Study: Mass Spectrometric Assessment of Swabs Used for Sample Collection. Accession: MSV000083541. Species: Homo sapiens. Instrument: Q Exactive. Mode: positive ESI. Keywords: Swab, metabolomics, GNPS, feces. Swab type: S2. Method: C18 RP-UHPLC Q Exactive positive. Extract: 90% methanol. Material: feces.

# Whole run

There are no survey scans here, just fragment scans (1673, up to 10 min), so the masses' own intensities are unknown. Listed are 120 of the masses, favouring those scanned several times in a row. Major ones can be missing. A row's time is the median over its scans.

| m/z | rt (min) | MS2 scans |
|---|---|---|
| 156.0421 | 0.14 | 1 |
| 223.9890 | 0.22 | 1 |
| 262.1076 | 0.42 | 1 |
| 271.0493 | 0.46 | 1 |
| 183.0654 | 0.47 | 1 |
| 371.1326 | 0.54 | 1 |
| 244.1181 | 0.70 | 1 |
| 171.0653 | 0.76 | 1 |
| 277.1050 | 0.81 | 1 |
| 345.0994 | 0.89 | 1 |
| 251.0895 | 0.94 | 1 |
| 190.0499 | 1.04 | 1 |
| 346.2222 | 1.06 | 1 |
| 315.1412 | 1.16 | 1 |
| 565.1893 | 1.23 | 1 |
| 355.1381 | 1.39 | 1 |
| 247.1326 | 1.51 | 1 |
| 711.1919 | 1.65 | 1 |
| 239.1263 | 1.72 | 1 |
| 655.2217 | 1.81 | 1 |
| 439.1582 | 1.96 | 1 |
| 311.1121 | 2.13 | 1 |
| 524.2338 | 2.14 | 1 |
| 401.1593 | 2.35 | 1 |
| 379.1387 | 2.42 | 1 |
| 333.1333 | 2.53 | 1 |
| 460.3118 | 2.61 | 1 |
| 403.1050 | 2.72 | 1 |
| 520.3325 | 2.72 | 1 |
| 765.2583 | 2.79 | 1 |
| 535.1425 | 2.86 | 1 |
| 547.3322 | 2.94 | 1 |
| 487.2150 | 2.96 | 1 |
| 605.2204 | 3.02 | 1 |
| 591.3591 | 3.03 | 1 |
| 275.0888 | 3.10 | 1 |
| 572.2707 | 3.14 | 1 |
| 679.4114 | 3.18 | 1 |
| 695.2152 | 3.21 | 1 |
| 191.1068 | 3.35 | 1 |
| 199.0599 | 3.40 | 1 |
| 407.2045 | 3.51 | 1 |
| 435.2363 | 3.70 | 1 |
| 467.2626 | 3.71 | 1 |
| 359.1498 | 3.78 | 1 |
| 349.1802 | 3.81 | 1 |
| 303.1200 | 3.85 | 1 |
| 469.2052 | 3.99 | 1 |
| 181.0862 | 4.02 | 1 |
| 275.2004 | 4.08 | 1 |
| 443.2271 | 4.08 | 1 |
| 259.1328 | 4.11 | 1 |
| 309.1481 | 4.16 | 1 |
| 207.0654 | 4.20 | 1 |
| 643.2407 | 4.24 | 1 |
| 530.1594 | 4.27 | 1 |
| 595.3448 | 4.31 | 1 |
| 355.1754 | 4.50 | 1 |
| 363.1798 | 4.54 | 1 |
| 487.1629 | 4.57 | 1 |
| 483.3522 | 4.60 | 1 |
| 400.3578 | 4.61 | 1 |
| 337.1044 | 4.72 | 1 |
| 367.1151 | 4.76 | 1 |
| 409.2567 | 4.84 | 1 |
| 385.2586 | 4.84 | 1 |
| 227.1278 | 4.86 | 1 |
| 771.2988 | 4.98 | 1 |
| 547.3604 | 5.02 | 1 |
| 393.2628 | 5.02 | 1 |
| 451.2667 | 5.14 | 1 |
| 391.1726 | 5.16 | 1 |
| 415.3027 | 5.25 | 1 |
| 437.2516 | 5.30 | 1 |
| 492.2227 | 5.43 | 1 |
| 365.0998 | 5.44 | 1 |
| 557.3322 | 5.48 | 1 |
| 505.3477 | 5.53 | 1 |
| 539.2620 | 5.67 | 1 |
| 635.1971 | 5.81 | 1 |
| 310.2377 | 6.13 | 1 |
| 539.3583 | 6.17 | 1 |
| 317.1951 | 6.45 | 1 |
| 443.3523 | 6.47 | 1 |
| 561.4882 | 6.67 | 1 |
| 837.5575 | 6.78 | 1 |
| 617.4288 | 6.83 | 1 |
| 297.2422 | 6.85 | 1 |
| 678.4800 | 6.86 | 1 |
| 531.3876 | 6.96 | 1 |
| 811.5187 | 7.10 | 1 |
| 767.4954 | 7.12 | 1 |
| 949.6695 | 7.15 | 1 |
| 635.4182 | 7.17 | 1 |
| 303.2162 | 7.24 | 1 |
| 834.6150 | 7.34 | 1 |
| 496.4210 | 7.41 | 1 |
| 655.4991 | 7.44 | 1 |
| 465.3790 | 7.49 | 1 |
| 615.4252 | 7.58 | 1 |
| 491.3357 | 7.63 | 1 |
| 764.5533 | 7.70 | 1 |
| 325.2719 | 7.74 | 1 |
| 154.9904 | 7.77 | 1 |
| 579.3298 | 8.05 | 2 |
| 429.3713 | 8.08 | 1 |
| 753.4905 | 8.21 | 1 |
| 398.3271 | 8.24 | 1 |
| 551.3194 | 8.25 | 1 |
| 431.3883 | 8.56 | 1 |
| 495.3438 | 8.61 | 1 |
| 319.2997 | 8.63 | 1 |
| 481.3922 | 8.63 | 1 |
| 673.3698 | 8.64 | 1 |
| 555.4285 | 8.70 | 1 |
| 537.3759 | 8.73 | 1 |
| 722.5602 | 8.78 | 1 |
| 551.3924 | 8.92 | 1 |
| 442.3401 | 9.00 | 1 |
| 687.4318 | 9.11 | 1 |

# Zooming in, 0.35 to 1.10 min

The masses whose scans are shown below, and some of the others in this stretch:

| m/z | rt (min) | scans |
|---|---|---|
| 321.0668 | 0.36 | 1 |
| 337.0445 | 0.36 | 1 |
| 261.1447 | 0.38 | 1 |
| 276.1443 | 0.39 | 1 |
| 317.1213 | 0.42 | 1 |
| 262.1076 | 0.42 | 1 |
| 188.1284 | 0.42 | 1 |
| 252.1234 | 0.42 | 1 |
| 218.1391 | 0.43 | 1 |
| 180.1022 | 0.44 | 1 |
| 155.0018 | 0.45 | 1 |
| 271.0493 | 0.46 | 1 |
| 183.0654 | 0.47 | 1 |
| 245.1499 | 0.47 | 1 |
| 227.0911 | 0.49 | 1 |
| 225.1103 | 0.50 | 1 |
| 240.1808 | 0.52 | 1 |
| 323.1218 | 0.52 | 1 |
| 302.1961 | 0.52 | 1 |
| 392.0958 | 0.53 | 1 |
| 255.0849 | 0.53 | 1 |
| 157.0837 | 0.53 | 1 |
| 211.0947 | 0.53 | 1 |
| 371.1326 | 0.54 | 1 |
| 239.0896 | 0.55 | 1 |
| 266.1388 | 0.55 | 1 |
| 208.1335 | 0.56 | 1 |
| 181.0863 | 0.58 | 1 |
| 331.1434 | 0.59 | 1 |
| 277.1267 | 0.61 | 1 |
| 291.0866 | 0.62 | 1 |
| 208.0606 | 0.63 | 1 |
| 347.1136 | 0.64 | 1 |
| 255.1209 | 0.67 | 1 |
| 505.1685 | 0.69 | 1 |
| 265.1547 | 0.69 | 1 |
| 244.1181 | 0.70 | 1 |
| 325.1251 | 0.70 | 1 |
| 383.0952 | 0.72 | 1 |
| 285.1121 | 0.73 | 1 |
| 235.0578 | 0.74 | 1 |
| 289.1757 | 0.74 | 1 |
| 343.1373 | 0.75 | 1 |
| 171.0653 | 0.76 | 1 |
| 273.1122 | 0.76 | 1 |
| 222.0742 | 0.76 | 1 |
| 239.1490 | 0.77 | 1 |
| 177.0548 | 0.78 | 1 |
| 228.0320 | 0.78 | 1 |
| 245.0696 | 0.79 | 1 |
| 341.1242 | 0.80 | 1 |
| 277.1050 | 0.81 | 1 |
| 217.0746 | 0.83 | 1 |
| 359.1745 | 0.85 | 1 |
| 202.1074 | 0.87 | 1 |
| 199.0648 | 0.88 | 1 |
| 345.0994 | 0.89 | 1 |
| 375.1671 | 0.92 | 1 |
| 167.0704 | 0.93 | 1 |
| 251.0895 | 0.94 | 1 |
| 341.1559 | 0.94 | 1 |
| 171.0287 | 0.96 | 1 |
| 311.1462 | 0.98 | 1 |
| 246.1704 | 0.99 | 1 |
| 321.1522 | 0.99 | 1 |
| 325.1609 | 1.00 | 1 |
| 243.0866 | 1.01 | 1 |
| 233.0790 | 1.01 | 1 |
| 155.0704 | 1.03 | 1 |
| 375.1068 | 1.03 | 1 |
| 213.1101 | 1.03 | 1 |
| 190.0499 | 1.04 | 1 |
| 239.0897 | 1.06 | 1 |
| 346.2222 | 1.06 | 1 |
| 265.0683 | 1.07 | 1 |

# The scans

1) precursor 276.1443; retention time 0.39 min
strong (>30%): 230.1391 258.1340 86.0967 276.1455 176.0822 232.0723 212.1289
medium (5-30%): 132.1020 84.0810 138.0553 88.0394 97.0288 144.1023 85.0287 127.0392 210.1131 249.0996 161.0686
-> Composition C12H22NO6+; not identified further. Likely class: Carboxylic acids and derivatives.
Peak formulas, by exact mass:
  276.1455: precursor
  258.1340: C12H20NO5+ (H2O lost)
  230.1391: C11H20NO4+ (CH2O2 lost)
  212.1289: C11H18NO3+ (CH2O2 + H2O lost)
  210.1131: C11H16NO3+
  144.1023: C7H14NO2+
  138.0553: C7H8NO2+
  132.1020: C6H14NO2+
  127.0392: C6H7O3+
  97.0288: C5H5O2+
  88.0394: C3H6NO2+
  86.0967: C5H12N+
  85.0287: C4H5O2+
  84.0810: C5H10N+
Chance of each structure for C12H23NO7 [M+H-H2O]+:
  CC(C)CC(NCC(=O)C(O)C(O)C(O)CO)C(=O)O: 0.14
  none of these: 0.86

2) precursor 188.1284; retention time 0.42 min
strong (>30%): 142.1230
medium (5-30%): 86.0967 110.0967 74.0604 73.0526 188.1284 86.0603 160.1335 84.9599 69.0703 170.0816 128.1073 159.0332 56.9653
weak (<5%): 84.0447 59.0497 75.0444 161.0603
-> Composition C9H18NO3+; not identified further.
Peak formulas, by exact mass:
  188.1284: precursor
  160.1335: C8H18NO2+ (CO lost)
  142.1230: C8H16NO+ (CH2O2 lost)
  128.1073: C7H14NO+ (C2H4O2 lost)
  110.0967: C7H12N+ (C2H6O3 lost)
  86.0967: C5H12N+
  86.0603: C4H8NO+
  84.0447: C4H6NO+
  75.0444: C3H7O2+
  74.0604: C3H8NO+
  69.0703: C5H9+
  59.0497: C3H7O+
Chance of each structure for C9H19NO4 [M+H-H2O]+:
  CC(C)CC(NC(C)C(O)O)C(=O)O: 0.15
  CCC(C)C(NC(C)C(O)O)C(=O)O: 0.03
  none of these: 0.82

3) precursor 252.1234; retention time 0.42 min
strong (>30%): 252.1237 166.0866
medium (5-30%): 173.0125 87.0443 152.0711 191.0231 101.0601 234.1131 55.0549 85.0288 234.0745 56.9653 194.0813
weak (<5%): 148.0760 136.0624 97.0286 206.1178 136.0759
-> Composition C13H18NO4+; not identified further.
Peak formulas, by exact mass:
  252.1237: precursor
  234.1131: C13H16NO3+ (H2O lost)
  206.1178: C12H16NO2+ (CH2O2 lost)
  194.0813: C10H12NO3+ (C3H6O lost)
  166.0866: C9H12NO2+ (C4H6O2 lost)
  152.0711: C8H10NO2+
  148.0760: C9H10NO+
  136.0759: C8H10NO+
  101.0601: C5H9O2+
  97.0286: C5H5O2+
  87.0443: C4H7O2+
  85.0288: C4H5O2+
  55.0549: C4H7+

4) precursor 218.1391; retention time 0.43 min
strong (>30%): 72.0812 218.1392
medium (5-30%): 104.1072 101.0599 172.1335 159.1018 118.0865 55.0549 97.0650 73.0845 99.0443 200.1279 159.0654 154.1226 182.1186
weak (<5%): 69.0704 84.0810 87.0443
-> Composition C10H20NO4+; not identified further.
Peak formulas, by exact mass:
  218.1392: precursor
  200.1279: C10H18NO3+ (H2O lost)
  182.1186: C10H16NO2+ (2 H2O lost)
  172.1335: C9H18NO2+ (CH2O2 lost)
  159.1018: C8H15O3+ (C2H5NO lost)
  159.0654: C7H11O4+ (C3H9N lost)
  154.1226: C9H16NO+ (CH2O2 + H2O lost)
  118.0865: C5H12NO2+
  104.1072: C5H14NO+
  101.0599: C5H9O2+
  99.0443: C5H7O2+
  97.0650: C6H9O+
  87.0443: C4H7O2+
  84.0810: C5H10N+
  72.0812: C4H10N+
  69.0704: C5H9+
  55.0549: C4H7+

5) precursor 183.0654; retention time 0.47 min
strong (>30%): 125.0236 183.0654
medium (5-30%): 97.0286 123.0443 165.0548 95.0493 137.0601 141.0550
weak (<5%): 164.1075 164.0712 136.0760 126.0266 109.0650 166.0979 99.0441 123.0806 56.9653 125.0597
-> Composition C9H11O4+; not identified further.
Peak formulas, by exact mass:
  183.0654: precursor
  165.0548: C9H9O3+ (H2O lost)
  141.0550: C7H9O3+ (C2H2O lost)
  137.0601: C8H9O2+ (CH2O2 lost)
  125.0236: C6H5O3+ (C3H6O lost)
  123.0443: C7H7O2+ (C2H4O2 lost)
  97.0286: C5H5O2+ (C4H6O2 lost)
  95.0493: C6H7O+ (C3H4O3 lost)

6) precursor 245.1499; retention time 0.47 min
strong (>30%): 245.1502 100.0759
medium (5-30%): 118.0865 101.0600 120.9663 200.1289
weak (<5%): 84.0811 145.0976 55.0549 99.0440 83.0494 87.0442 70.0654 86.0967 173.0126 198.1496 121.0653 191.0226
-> Composition C11H21N2O4+; not identified further.
Peak formulas, by exact mass:
  245.1502: precursor
  200.1289: C10H18NO3+ (CH3NO lost)
  145.0976: C6H13N2O2+
  121.0653: C8H9O+
  118.0865: C5H12NO2+
  101.0600: C5H9O2+
  100.0759: C5H10NO+
  99.0440: C5H7O2+
  87.0442: C4H7O2+
  86.0967: C5H12N+
  84.0811: C5H10N+
  83.0494: C5H7O+
  70.0654: C4H8N+
  55.0549: C4H7+

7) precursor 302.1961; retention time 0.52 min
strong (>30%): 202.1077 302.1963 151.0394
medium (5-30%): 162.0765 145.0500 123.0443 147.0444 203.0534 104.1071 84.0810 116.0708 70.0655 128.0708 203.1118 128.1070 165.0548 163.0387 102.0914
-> Likely formula C15H27NO5 ([M+H]+, ion C15H28NO5+).
Peak formulas, by exact mass:
  302.1963: precursor
  202.1077: C9H16NO4+
  165.0548: C9H9O3+
  163.0387: C9H7O3+
  162.0765: C6H12NO4+
  151.0394: C8H7O3+
  147.0444: C9H7O2+
  145.0500: C6H9O4+
  128.1070: C7H14NO+
  128.0708: C6H10NO2+
  123.0443: C7H7O2+
  116.0708: C5H10NO2+
  104.1071: C5H14NO+
  102.0914: C5H12NO+
  84.0810: C5H10N+
  70.0655: C4H8N+
Chance of each structure for C15H27NO5 [M+H]+:
  CC1(C)CC(O)CC(C)(C)N1CCOC(=O)CCOC=O: 0.10
  CC1(C)CC(O)CC(C)(C)N1C(CCCC(=O)O)C(=O)O (in silico): 0.08
  CC1(C)CC(O)CC(C)(C)N1CCOC(=O)CCC(=O)O: 0.04
  none of these: 0.78

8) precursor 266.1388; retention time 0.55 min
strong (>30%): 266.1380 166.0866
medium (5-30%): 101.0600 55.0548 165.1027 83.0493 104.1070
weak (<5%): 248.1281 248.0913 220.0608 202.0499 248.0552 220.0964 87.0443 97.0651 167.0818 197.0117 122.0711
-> Composition C14H20NO4+; not identified further.
Peak formulas, by exact mass:
  266.1380: precursor
  248.1281: C14H18NO3+ (H2O lost)
  166.0866: C9H12NO2+
  104.1070: C5H14NO+
  101.0600: C5H9O2+
  83.0493: C5H7O+
  55.0548: C4H7+

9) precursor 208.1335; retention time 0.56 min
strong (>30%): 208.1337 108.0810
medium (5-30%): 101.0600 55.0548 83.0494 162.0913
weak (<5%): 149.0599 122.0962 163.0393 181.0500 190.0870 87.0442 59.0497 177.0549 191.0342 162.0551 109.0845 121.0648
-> Composition C12H18NO2+; not identified further.
Peak formulas, by exact mass:
  208.1337: precursor
  162.0913: C10H12NO+ (C2H6O lost)
  149.0599: C9H9O2+ (C3H9N lost)
  122.0962: C8H12N+ (C4H6O2 lost)
  108.0810: C7H10N+
  101.0600: C5H9O2+
  87.0442: C4H7O2+
  83.0494: C5H7O+
  59.0497: C3H7O+
  55.0548: C4H7+

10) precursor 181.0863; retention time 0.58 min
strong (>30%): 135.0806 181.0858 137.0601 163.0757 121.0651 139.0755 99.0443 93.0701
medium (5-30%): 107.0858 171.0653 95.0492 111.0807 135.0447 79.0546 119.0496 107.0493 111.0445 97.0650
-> Likely formula C10H12O3 ([M+H]+, ion C10H13O3+).
Peak formulas, by exact mass:
  181.0858: precursor
  163.0757: C10H11O2+ (H2O lost)
  139.0755: C8H11O2+ (C2H2O lost)
  137.0601: C8H9O2+ (C2H4O lost)
  135.0806: C9H11O+ (CH2O2 lost)
  135.0447: C8H7O2+ (C2H6O lost)
  121.0651: C8H9O+ (C2H4O2 lost)
  119.0496: C8H7O+ (C2H6O2 lost)
  111.0807: C7H11O+ (C3H2O2 lost)
  111.0445: C6H7O2+ (C4H6O lost)
  107.0858: C8H11+ (C2H2O3 lost)
  107.0493: C7H7O+ (C3H6O2 lost)
  99.0443: C5H7O2+ (C5H6O lost)
  97.0650: C6H9O+ (C4H4O2 lost)
  95.0492: C6H7O+ (C4H6O2 lost)
  93.0701: C7H9+ (C3H4O3 lost)
  79.0546: C6H7+
Chance of each structure for C10H12O3 [M+H]+:
  Coniferyl alcohol, COc1cc(C=CCO)ccc1O: 0.05
  none of these: 0.95

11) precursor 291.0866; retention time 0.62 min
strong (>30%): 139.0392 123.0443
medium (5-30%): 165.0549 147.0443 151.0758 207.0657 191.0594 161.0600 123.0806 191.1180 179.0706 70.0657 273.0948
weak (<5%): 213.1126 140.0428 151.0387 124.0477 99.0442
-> Putatively epicatechin (C15H14O6, [M+H]+): Oc1cc(O)c2c(c1)OC(c1ccc(O)c(O)c1)C(O)C2 The spectrum does not separate it from 3`,4,4`,5,7-Pentahydroxyflavan (Oc1cc(O)c2c(c1)OC(c1ccc(O)c(O)c1)CC2O).
Peak formulas, by exact mass:
  207.0657: C11H11O4+ (C4H4O2 lost)
  179.0706: C10H11O3+
  165.0549: C9H9O3+
  161.0600: C10H9O2+
  151.0387: C8H7O3+
  147.0443: C9H7O2+
  139.0392: C7H7O3+
  123.0443: C7H7O2+

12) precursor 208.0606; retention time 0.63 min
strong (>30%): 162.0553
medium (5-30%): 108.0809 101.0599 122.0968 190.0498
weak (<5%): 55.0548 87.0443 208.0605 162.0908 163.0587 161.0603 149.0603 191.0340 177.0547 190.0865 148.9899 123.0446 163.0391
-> Likely formula C10H9NO4 ([M+H]+, ion C10H10NO4+).
Peak formulas, by exact mass:
  208.0605: precursor
  190.0498: C10H8NO3+ (H2O lost)
  162.0553: C9H8NO2+ (CH2O2 lost)
  108.0809: C7H10N+ (C3O4 lost)
  87.0443: C4H7O2+
  55.0548: C4H7+
Chance of each structure for C10H9NO4 [M+H]+:
  2-(5,6-dihydroxy-1H-indol-3-yl)acetic acid, O=C(O)Cc1c[nH]c2cc(O)c(O)cc12: 0.04
  JS-1, O=C(O)C1Cc2cc(O)c(O)cc2C=N1: 0.03
  6,7-dihydro-5H-[1,3]dioxolo[4,5-f]indole-6-carboxylic acid, O=C(O)C1Cc2cc3c(cc2N1)OCO3: 0.03
  none of these: 0.90

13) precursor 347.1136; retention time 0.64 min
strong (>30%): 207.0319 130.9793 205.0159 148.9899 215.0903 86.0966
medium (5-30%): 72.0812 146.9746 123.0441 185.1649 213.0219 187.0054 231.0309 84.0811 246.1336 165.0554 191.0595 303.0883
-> Small ions: 123.0441 C7H7O2+, 86.0966 C5H12N+, 84.0811 C5H10N+, 72.0812 C4H10N+. Possible markers: 86.0966 (leucine or isoleucine immonium).

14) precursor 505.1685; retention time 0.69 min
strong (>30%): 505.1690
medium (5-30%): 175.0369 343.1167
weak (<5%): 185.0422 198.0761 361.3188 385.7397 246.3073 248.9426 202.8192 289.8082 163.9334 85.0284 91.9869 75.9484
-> Likely formula C23H30O11 ([M+Na]+, ion C23H30NaO11+).
Peak formulas, by exact mass:
  505.1690: precursor
  343.1167: C17H20NaO6+
  185.0422: C6H10NaO5+
  175.0369: C8H8NaO3+
  85.0284: C4H5O2+

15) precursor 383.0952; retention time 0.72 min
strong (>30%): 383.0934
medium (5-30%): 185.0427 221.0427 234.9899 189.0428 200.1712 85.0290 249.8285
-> Likely formula C15H20O10 ([M+Na]+, ion C15H20NaO10+).
Peak formulas, by exact mass:
  383.0934: precursor
  221.0427: C9H10NaO5+
  185.0427: C6H10NaO5+
  85.0290: C4H5O2+
Chance of each structure for C15H20O10 [M+Na]+:
  Glucosyringic acid, COc1cc(C(=O)O)cc(OC)c1OC1OC(CO)C(O)C(O)C1O: 0.14
  Benzoic acid + 1O, 2MeO, O-Hex, COc1cc(C(=O)OC2OC(CO)C(O)C(O)C2O)cc(OC)c1O: 0.08
  COc1cc(C(=O)OC2OC(CO)C(O)C(O)C2O)cc(O)c1OC: 0.03
  none of these: 0.75

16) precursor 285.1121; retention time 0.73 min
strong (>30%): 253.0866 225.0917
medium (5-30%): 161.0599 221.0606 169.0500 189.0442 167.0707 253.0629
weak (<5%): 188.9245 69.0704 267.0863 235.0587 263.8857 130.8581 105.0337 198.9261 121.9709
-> Composition C17H17O4+; not identified further.
Peak formulas, by exact mass:
  253.0866: C16H13O3+ (CH4O lost)
  225.0917: C15H13O2+ (C2H4O2 lost)
  221.0606: C15H9O2+
  169.0500: C8H9O4+
  167.0707: C9H11O3+
  161.0599: C10H9O2+
  69.0704: C5H9+

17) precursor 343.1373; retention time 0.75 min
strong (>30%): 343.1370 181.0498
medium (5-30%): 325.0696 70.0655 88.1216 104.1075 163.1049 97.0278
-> Small ions: 104.1075 C5H14NO+, 70.0655 C4H8N+. Possible markers: 70.0655 (proline immonium).

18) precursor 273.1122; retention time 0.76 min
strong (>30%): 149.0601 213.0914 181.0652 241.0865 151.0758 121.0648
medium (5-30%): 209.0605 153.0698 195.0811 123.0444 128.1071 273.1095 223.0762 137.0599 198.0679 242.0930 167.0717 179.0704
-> Likely formula C16H16O4 ([M+H]+, ion C16H17O4+).
Peak formulas, by exact mass:
  273.1095: precursor
  241.0865: C15H13O3+ (CH4O lost)
  223.0762: C15H11O2+
  213.0914: C14H13O2+ (C2H4O2 lost)
  209.0605: C14H9O2+
  198.0679: C13H10O2+•
  195.0811: C14H11O+ (C2H6O3 lost)
  181.0652: C13H9O+ (C3H8O3 lost)
  179.0704: C10H11O3+ (C6H6O lost)
  153.0698: C12H9+
  151.0758: C9H11O2+
  149.0601: C9H9O2+
  137.0599: C8H9O2+
  123.0444: C7H7O2+
  121.0648: C8H9O+
Chance of each structure for C16H16O4 [M+H]+:
  3,3'-dimethoxystilbene-4,4'-diol, COc1cc(C=Cc2ccc(O)c(OC)c2)ccc1O: 0.09
  COc1ccc(C=Cc2ccc(OC)c(O)c2)cc1O: 0.07
  none of these: 0.84

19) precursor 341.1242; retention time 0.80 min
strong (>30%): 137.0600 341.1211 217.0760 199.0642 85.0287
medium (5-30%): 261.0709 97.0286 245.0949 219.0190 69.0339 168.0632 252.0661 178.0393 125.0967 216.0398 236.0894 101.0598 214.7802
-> Small ions: 125.0967 C8H13O+, 101.0598 C5H9O2+, 97.0286 C5H5O2+, 85.0287 C4H5O2+, 69.0339 C4H5O+.

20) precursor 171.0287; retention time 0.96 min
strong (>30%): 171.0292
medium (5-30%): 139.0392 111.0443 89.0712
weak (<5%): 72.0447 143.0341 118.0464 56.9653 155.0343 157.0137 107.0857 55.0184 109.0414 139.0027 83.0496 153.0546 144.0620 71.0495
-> Likely formula C7H6O5 ([M+H]+, ion C7H7O5+).

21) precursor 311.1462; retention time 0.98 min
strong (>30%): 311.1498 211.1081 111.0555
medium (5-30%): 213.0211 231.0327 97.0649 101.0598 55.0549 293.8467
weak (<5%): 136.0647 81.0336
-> Small ions: 111.0555 C5H7N2O+, 101.0598 C5H9O2+, 97.0649 C6H9O+, 81.0336 C5H5O+, 55.0549 C4H7+.

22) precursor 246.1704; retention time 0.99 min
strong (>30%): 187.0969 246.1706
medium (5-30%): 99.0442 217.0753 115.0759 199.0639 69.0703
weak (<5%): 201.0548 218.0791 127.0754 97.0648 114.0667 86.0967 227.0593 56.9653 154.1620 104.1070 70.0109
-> Likely formula C12H24NO4 ([M]+, ion C12H24NO4+). Likely class: Organonitrogen compounds.
Peak formulas, by exact mass:
  246.1706: precursor
  187.0969: C9H15O4+ (C3H9N lost)
  115.0759: C6H11O2+
  99.0442: C5H7O2+
  69.0703: C5H9+

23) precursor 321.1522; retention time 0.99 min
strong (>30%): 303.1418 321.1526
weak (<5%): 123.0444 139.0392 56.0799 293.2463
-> Tentative composition C12H26NaO8+. A better scan would help confirm this.
Peak formulas, by exact mass:
  321.1526: precursor
  303.1418: C12H24NaO7+ (H2O lost)
  139.0392: C7H7O3+
  123.0444: C7H7O2+

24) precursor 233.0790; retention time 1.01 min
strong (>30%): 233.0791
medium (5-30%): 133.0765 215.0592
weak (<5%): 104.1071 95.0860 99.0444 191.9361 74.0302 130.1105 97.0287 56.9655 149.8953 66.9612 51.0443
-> Tentative composition C11H14NaO4+. A better scan would help confirm this.

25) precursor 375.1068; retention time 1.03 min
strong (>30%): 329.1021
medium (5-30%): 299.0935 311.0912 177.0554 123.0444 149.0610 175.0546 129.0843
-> Tentative composition C19H19O8+.
Peak formulas, by exact mass:
  329.1021: C18H17O6+ (CH2O2 lost)
  311.0912: C18H15O5+ (CH2O2 + H2O lost)
  177.0554: C10H9O3+
  123.0444: C7H7O2+
Chance of each structure for C19H18O8 [M+H]+:
  6-Deoxyclitoracetal, COc1cc(O)c2c(c1)OC1COc3cc(OC)c(OC)cc3C1(O)C2=O: 0.10
  none of these: 0.90

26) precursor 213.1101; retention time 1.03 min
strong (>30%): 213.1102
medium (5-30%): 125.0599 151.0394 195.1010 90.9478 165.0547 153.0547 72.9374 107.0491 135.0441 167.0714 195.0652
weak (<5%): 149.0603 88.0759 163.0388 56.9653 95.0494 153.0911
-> Precursor loses H2O to 195.1010. Small ions: 153.0547 C8H9O3+, 107.0491 C7H7O+, 88.0759 C4H10NO+.

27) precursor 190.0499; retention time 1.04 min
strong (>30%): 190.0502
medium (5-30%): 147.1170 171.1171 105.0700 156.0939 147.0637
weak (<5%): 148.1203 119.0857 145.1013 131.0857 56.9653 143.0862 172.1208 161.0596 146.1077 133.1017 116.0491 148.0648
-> Tentative composition C10H8NO3+. This spectrum alone may not be enough to confirm it.

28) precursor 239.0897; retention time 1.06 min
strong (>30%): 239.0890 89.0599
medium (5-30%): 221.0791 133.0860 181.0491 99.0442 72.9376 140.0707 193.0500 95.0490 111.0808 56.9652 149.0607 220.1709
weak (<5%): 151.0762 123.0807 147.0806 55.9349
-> Likely formula C10H16O5 ([M+Na]+, ion C10H16NaO5+). A better scan would help confirm this.
Peak formulas, by exact mass:
  239.0890: precursor
  221.0791: C10H14NaO4+ (H2O lost)
  151.0762: C9H11O2+
  149.0607: C9H9O2+
  147.0806: C10H11O+
  133.0860: C6H13O3+
  123.0807: C8H11O+
  111.0808: C7H11O+
  99.0442: C5H7O2+
  95.0490: C6H7O+
  89.0599: C4H9O2+

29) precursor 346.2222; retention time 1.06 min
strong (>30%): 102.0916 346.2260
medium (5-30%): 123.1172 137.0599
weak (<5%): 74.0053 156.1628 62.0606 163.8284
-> Tentative composition C17H32NO6+.
Peak formulas, by exact mass:
  346.2260: precursor
  137.0599: C8H9O2+
  123.1172: C9H15+
  102.0916: C5H12NO+
  62.0606: C2H8NO+

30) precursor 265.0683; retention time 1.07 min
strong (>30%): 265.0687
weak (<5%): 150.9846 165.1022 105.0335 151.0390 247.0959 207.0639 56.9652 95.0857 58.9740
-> Tentative composition C11H14NaO6+. This ion alone may not settle the call.

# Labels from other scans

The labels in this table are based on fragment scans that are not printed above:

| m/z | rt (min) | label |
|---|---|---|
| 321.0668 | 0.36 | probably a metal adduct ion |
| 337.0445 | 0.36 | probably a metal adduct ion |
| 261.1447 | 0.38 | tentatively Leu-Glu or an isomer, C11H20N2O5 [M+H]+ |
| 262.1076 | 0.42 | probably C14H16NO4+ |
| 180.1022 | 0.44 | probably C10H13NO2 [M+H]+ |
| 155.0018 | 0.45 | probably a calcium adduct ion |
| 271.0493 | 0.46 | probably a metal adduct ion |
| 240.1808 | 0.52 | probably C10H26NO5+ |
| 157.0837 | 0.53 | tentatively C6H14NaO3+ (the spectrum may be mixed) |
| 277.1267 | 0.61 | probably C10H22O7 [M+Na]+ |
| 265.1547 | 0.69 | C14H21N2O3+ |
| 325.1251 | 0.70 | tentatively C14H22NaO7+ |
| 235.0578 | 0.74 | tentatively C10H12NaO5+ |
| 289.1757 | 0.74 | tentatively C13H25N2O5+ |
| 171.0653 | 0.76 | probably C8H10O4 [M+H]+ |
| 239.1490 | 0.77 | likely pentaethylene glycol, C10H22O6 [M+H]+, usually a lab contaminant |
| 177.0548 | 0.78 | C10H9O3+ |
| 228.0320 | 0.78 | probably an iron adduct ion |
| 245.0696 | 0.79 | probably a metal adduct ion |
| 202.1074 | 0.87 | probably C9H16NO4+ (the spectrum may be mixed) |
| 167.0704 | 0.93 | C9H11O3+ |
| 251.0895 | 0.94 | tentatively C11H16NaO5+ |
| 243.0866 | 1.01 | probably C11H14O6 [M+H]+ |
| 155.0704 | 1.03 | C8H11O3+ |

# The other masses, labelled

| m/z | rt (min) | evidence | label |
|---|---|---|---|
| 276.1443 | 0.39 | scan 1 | C12H22NO6+ |
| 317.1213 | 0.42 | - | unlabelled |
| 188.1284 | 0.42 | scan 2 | C9H18NO3+ |
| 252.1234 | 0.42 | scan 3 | C13H18NO4+ |
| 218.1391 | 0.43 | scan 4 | C10H20NO4+ |
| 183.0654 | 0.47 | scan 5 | C9H11O4+ |
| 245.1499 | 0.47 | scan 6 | C11H21N2O4+ |
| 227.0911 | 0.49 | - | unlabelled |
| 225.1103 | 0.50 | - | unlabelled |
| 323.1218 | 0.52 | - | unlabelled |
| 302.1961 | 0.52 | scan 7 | probably C15H27NO5 [M+H]+ |
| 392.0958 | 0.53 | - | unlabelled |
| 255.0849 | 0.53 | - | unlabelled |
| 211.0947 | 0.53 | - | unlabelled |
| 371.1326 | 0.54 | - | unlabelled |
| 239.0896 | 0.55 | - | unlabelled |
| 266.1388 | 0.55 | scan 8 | C14H20NO4+ |
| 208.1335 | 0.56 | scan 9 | C12H18NO2+ |
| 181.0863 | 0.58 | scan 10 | probably C10H12O3 [M+H]+ |
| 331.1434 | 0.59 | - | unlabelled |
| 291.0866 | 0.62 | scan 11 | putatively epicatechin or an isomer, C15H14O6 [M+H]+ |
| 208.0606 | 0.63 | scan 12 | probably C10H9NO4 [M+H]+ |
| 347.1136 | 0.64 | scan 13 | unlabelled |
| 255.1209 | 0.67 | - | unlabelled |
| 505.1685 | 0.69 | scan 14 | probably C23H30O11 [M+Na]+ |
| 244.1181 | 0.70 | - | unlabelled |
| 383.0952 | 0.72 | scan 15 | probably C15H20O10 [M+Na]+ |
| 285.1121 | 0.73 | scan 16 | C17H17O4+ |
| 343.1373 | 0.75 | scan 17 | unlabelled |
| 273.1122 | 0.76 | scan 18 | probably C16H16O4 [M+H]+ |
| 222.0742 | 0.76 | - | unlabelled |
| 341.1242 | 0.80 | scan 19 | unlabelled |
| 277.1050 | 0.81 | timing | probably [M+K]+ of the molecule that gives 239.1490 (likely pentaethylene glycol), usually a lab contaminant |
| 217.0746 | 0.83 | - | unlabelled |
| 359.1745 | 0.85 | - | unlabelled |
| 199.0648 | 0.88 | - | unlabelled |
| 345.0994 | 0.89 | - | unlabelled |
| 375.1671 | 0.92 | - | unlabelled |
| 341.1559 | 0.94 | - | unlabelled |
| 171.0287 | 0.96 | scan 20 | probably C7H6O5 [M+H]+ |
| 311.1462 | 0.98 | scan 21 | unlabelled |
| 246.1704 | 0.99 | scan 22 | probably C12H24NO4 [M]+ |
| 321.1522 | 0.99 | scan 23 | tentatively C12H26NaO8+ |
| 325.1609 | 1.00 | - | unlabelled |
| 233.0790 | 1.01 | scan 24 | tentatively C11H14NaO4+ |
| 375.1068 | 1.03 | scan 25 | tentatively C19H19O8+ |
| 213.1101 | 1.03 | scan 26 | unlabelled |
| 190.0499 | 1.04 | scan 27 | tentatively C10H8NO3+ |
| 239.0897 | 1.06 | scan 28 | probably C10H16O5 [M+Na]+ |
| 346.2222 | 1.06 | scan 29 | tentatively C17H32NO6+ |
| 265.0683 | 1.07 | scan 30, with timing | probably [M+Na]+ of the molecule that gives 243.0866 (C11H14O6) |

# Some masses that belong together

- At 0.77 min, 2 masses probably come from one molecule, likely pentaethylene glycol (C10H22O6), usually a lab contaminant: 239.1490 [M+H]+ and 277.1050 [M+K]+.
- At 1.01 min, 2 masses probably come from one molecule, C11H14O6: 243.0866 [M+H]+ and 265.0683 [M+Na]+.